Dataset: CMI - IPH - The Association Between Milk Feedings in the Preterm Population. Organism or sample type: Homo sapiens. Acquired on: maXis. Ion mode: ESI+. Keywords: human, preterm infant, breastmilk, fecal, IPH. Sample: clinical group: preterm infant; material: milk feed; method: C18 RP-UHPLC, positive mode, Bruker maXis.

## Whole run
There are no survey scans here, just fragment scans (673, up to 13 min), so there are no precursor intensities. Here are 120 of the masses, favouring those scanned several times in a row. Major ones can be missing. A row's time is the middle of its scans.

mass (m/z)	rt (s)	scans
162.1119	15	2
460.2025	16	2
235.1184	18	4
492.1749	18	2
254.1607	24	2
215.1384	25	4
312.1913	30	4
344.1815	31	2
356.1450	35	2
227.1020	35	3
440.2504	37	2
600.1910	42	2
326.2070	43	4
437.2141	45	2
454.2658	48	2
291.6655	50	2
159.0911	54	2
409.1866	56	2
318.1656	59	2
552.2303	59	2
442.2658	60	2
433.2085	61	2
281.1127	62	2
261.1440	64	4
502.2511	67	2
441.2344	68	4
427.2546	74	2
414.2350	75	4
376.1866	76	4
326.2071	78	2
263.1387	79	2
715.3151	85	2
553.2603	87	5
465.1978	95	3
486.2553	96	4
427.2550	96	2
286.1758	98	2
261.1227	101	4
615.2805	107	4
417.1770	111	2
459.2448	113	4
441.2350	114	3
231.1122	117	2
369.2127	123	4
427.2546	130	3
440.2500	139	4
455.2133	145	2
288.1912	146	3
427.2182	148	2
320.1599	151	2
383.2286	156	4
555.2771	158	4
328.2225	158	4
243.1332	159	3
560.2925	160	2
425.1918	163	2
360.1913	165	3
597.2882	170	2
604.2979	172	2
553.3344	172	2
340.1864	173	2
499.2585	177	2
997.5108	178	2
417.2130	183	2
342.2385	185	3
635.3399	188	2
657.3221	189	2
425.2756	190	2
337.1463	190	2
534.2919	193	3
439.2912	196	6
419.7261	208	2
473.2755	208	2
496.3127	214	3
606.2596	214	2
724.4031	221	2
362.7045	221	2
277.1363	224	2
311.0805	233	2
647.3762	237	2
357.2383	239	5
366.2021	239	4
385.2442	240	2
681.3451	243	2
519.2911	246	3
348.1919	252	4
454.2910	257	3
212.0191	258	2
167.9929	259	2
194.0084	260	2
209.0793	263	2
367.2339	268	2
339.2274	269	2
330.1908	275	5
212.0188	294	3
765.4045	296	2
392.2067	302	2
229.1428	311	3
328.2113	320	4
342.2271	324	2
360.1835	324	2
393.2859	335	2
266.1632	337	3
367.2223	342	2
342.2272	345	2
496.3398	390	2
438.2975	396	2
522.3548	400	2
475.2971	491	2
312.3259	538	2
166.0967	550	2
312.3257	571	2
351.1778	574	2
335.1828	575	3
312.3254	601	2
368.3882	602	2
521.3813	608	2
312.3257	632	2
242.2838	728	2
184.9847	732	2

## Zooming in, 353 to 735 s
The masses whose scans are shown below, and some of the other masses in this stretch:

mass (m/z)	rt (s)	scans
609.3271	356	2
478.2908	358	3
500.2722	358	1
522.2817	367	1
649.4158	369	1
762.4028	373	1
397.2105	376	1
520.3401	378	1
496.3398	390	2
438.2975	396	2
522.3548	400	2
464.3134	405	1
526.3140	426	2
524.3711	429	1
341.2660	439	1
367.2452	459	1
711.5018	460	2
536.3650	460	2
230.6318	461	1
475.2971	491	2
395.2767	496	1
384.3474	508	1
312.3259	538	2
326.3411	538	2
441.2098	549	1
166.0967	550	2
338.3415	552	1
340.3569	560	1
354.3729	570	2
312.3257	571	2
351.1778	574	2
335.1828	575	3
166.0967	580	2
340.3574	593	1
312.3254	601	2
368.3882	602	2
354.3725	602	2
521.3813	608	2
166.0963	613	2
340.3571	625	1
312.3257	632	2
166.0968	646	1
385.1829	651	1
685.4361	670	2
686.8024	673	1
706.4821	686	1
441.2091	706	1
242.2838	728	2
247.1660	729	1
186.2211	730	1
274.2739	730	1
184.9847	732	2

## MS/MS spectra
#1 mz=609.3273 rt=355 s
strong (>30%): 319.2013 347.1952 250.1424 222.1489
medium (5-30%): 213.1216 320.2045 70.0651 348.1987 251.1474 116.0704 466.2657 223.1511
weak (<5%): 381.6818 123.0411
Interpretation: Fragments with one fitting formula: 116.0704 C5H10NO2+, 70.0651 C4H8N+. Commonly read as 70.0651 (proline immonium), though other structures fit.

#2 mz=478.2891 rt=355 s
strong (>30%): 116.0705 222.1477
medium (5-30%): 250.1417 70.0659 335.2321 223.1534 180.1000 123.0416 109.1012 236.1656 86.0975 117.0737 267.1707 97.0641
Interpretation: Fragments with one fitting formula: 116.0705 C5H10NO2+, 109.1012 C8H13+, 70.0659 C4H8N+. Commonly read as 70.0659 (proline immonium), though other structures fit.

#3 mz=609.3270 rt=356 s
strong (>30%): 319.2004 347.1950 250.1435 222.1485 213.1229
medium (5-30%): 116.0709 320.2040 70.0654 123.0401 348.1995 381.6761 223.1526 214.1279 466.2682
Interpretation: Fragments with one fitting formula: 116.0709 C5H10NO2+, 70.0654 C4H8N+.

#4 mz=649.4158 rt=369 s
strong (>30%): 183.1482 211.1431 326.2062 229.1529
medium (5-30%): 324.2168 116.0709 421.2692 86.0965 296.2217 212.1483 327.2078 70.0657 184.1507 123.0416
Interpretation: Fragments with one fitting formula: 116.0709 C5H10NO2+, 86.0965 C5H12N+, 70.0657 C4H8N+.

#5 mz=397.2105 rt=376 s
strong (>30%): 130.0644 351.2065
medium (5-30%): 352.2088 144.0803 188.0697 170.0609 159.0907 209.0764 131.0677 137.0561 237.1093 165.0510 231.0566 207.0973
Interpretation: Best ion formula, uncertain: C23H29N2O4+.
Peak formulas, by exact mass:
- m/z 130.0644 C9H8N+
- m/z 137.0561 C3H9N2O4+
- m/z 144.0803 C10H10N+
- m/z 159.0907 C10H11N2+
- m/z 188.0697 C11H10NO2+
- m/z 351.2065 C22H27N2O2+ (CH2O2 lost)
Chance of each structure for C23H28N2O4 [M+H]+:
- CCC=CCC1C(=O)CCC1CC(=O)NC(Cc1c[nH]c2ccccc12)C(=O)O, p=0.40
- not listed, p=0.60

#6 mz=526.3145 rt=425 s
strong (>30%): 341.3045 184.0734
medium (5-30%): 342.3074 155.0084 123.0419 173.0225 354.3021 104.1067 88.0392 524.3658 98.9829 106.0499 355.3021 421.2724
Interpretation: A weak lead: LPS 18:0, C24H48NO9P, [M+H]+.
Peak formulas, by exact mass:
- m/z 88.0392 C3H6NO2+
- m/z 98.9829 H4O4P+
- m/z 104.1067 C5H14NO+
- m/z 106.0499 C3H8NO3+
- m/z 184.0734 C5H15NO4P+
- m/z 341.3045 C21H41O3+
- m/z 421.2724 C21H42O6P+

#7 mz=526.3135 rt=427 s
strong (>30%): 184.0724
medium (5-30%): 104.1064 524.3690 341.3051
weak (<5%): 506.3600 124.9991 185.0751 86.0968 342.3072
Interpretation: A weak lead: LPS 18:0, C24H48NO9P, [M+H]+.
Peak formulas, by exact mass:
- m/z 104.1064 C5H14NO+
- m/z 124.9991 C2H6O4P+
- m/z 184.0724 C5H15NO4P+
- m/z 341.3051 C21H41O3+

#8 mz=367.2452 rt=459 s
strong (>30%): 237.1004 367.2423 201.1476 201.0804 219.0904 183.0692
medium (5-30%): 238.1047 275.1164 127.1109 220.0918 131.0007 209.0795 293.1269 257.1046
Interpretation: Ion formula C19H36NaO5+; adduct and structure open. Another ion of the same compound would help confirm this. Some main peaks are unassigned, so the spectrum may be mixed.

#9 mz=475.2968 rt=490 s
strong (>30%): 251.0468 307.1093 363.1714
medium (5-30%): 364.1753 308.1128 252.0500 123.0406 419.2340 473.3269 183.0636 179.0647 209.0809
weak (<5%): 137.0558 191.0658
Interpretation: C28H44O4P+; most likely C28H43O4P as [M+H]+. No structure assigned. Likely class: Organic phosphoric acids and derivatives.
Peak formulas, by exact mass:
- m/z 307.1093 C16H20O4P+
- m/z 363.1714 C20H28O4P+
- m/z 419.2340 C24H36O4P+ (C4H8 lost)

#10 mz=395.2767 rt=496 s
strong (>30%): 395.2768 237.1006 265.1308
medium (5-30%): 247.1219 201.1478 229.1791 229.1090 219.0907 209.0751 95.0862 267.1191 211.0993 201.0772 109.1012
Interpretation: Fragments with one fitting formula: 109.1012 C8H13+, 95.0862 C7H11+.

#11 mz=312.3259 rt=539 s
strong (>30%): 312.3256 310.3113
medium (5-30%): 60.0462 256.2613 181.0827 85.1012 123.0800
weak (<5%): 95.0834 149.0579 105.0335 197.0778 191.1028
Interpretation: Best ion formula, uncertain: C20H42NO+.

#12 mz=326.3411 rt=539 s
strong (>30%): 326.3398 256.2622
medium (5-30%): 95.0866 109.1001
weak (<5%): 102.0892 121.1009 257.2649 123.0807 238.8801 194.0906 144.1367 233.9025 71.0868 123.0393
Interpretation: Likely amylamine-C16:0, CCCCCCCCCCCCCCCC(=O)NCCCCC or a close isomer (C21H43NO, [M+H]+).
Peak formulas, by exact mass:
- m/z 109.1001 C8H13+
- m/z 121.1009 C9H13+
- m/z 256.2622 C16H34NO+ (C5H10 lost)
- m/z 326.3398 C21H44NO+ (precursor)
Chance of each structure for C21H43NO [M+H]+:
- amylamine-C16:0, CCCCCCCCCCCCCCCC(=O)NCCCCC, p=0.16
- CCCCCCCCCCCCCCCC(=O)NCC(C)CC (in silico), p=0.07
- not listed, p=0.77

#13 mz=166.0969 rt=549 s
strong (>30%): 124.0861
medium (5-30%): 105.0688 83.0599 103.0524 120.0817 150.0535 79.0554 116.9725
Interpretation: Best ion formula, uncertain: C8H12N3O+.
Peak formulas, by exact mass:
- m/z 83.0599 C4H7N2+ (C4H5NO lost)
- m/z 124.0861 C6H10N3+ (C2H2O lost)

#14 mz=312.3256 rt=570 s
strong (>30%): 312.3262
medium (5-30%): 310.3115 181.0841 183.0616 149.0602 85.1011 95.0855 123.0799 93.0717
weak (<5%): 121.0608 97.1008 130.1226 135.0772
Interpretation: C20H42NO+; most likely C20H41NO as [M+H]+. No structure assigned.

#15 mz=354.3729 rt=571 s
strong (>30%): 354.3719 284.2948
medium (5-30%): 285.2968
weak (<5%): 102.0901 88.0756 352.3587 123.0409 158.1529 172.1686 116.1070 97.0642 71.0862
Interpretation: C23H48NO+; most likely C23H47NO as [M+H]+. No structure assigned. Likely class: Fatty Acyls.
Peak formulas, by exact mass:
- m/z 88.0756 C4H10NO+
- m/z 102.0901 C5H12NO+
- m/z 284.2948 C18H38NO+ (C5H10 lost)
- m/z 354.3719 C23H48NO+ (precursor)

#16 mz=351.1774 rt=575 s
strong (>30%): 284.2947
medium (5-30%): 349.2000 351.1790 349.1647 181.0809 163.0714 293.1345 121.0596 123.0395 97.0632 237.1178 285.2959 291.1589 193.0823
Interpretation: Best ion formula, uncertain: C17H28NaO6+. This scan alone may not settle the call. Some main peaks are unassigned, so the spectrum may be mixed.

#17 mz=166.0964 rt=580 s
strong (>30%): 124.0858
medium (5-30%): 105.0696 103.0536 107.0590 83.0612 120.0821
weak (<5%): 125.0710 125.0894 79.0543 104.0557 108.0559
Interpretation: Best ion formula, uncertain: C8H12N3O+.
Peak formulas, by exact mass:
- m/z 107.0590 C6H7N2+ (C2H5NO lost)
- m/z 124.0858 C6H10N3+ (C2H2O lost)
- m/z 125.0710 C6H9N2O+ (C2H3N lost)

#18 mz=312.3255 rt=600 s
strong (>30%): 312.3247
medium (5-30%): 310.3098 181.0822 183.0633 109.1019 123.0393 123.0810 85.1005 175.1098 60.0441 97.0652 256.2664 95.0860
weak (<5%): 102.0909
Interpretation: C20H42NO+; most likely C20H41NO as [M+H]+. No structure assigned.

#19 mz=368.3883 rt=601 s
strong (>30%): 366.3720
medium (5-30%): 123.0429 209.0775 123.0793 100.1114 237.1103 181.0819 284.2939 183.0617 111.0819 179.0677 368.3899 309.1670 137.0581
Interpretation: Fragments with one fitting formula: 100.1114 C6H14N+. Formula candidates: C24H50NO+ 0.45.

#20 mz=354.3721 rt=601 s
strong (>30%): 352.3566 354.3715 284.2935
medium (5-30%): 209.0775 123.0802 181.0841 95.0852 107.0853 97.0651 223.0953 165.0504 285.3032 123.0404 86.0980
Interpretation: Best ion formula, uncertain: C23H48NO+.

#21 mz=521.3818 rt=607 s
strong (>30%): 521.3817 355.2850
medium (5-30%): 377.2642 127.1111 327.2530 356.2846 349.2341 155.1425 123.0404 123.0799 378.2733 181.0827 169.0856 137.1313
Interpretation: C29H54NaO6+; most likely C29H54O6 as [M+Na]+. No structure assigned. Likely class: Glycerolipids. This scan alone may not settle the call.
Peak formulas, by exact mass:
- m/z 123.0404 C5H8NaO2+
- m/z 123.0799 C8H11O+
- m/z 127.1111 C8H15O+
- m/z 137.1313 C10H17+
- m/z 155.1425 C10H19O+
- m/z 169.0856 C9H13O3+
- m/z 181.0827 C8H14NaO3+
- m/z 327.2530 C19H35O4+
- m/z 349.2341 C19H34NaO4+
- m/z 355.2850 C21H39O4+
- m/z 377.2642 C21H38NaO4+
- m/z 521.3817 C29H54NaO6+ (precursor)

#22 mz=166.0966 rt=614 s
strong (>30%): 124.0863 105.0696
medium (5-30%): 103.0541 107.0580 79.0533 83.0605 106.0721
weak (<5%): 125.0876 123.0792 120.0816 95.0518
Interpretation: Best ion formula, uncertain: C8H12N3O+.
Peak formulas, by exact mass:
- m/z 79.0533 C6H7+ (C2H5N3O lost)
- m/z 83.0605 C4H7N2+ (C4H5NO lost)
- m/z 124.0863 C6H10N3+ (C2H2O lost)

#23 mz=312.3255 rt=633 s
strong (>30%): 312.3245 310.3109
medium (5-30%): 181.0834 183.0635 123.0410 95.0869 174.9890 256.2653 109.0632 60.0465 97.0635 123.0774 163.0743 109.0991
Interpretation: Best ion formula, uncertain: C20H42NO+. This scan alone may not settle the call.

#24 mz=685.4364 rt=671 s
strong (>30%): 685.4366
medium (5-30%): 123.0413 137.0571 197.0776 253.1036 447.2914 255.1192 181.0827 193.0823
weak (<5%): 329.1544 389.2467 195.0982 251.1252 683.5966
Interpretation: Best ion formula, uncertain: C42H63NaO4P+. Another ion of the same compound would help confirm this.

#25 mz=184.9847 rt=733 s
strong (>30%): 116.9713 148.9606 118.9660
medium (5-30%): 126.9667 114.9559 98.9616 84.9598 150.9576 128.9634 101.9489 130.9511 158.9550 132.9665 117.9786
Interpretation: Reads as inorganic or metal-containing ion.

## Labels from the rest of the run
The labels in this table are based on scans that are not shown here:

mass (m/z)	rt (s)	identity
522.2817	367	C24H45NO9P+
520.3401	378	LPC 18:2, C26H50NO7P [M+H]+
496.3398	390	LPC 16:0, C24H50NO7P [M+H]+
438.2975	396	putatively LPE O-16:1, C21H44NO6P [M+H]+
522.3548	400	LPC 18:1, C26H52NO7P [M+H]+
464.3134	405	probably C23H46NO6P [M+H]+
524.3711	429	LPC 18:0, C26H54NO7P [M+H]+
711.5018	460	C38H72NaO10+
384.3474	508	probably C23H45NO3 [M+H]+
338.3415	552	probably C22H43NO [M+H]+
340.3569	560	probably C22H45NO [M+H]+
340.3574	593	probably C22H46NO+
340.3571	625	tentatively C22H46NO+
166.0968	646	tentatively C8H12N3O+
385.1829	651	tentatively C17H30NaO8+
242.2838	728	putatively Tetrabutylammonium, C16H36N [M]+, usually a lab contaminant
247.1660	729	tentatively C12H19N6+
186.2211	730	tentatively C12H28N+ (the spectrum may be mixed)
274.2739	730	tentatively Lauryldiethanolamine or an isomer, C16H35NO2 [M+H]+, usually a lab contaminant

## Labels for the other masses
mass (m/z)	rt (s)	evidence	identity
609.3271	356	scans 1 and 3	unknown
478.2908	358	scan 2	unknown
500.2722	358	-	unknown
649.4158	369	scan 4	unknown
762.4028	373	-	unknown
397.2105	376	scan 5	tentatively C23H29N2O4+
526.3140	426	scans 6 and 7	tentatively LPS 18:0, C24H48NO9P [M+H]+
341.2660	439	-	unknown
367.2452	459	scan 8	probably C19H36NaO5+ (the spectrum may be mixed)
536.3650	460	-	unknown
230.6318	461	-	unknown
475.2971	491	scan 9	probably C28H43O4P [M+H]+
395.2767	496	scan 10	unknown
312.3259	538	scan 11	tentatively C20H42NO+
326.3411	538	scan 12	likely amylamine-C16:0 or an isomer, C21H43NO [M+H]+, usually a lab contaminant
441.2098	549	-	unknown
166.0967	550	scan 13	tentatively C8H12N3O+
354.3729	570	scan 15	probably C23H47NO [M+H]+
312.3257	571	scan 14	probably C20H41NO [M+H]+
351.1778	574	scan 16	tentatively C17H28NaO6+ (the spectrum may be mixed)
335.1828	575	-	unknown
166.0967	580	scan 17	tentatively C8H12N3O+
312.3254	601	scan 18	probably C20H41NO [M+H]+
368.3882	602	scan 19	unknown
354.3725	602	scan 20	tentatively C23H48NO+
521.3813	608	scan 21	probably C29H54O6 [M+Na]+
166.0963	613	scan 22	tentatively C8H12N3O+
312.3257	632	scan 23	tentatively C20H42NO+
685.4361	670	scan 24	tentatively C42H63NaO4P+
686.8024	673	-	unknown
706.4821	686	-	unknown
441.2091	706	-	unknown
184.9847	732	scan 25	probably an inorganic or metal-containing ion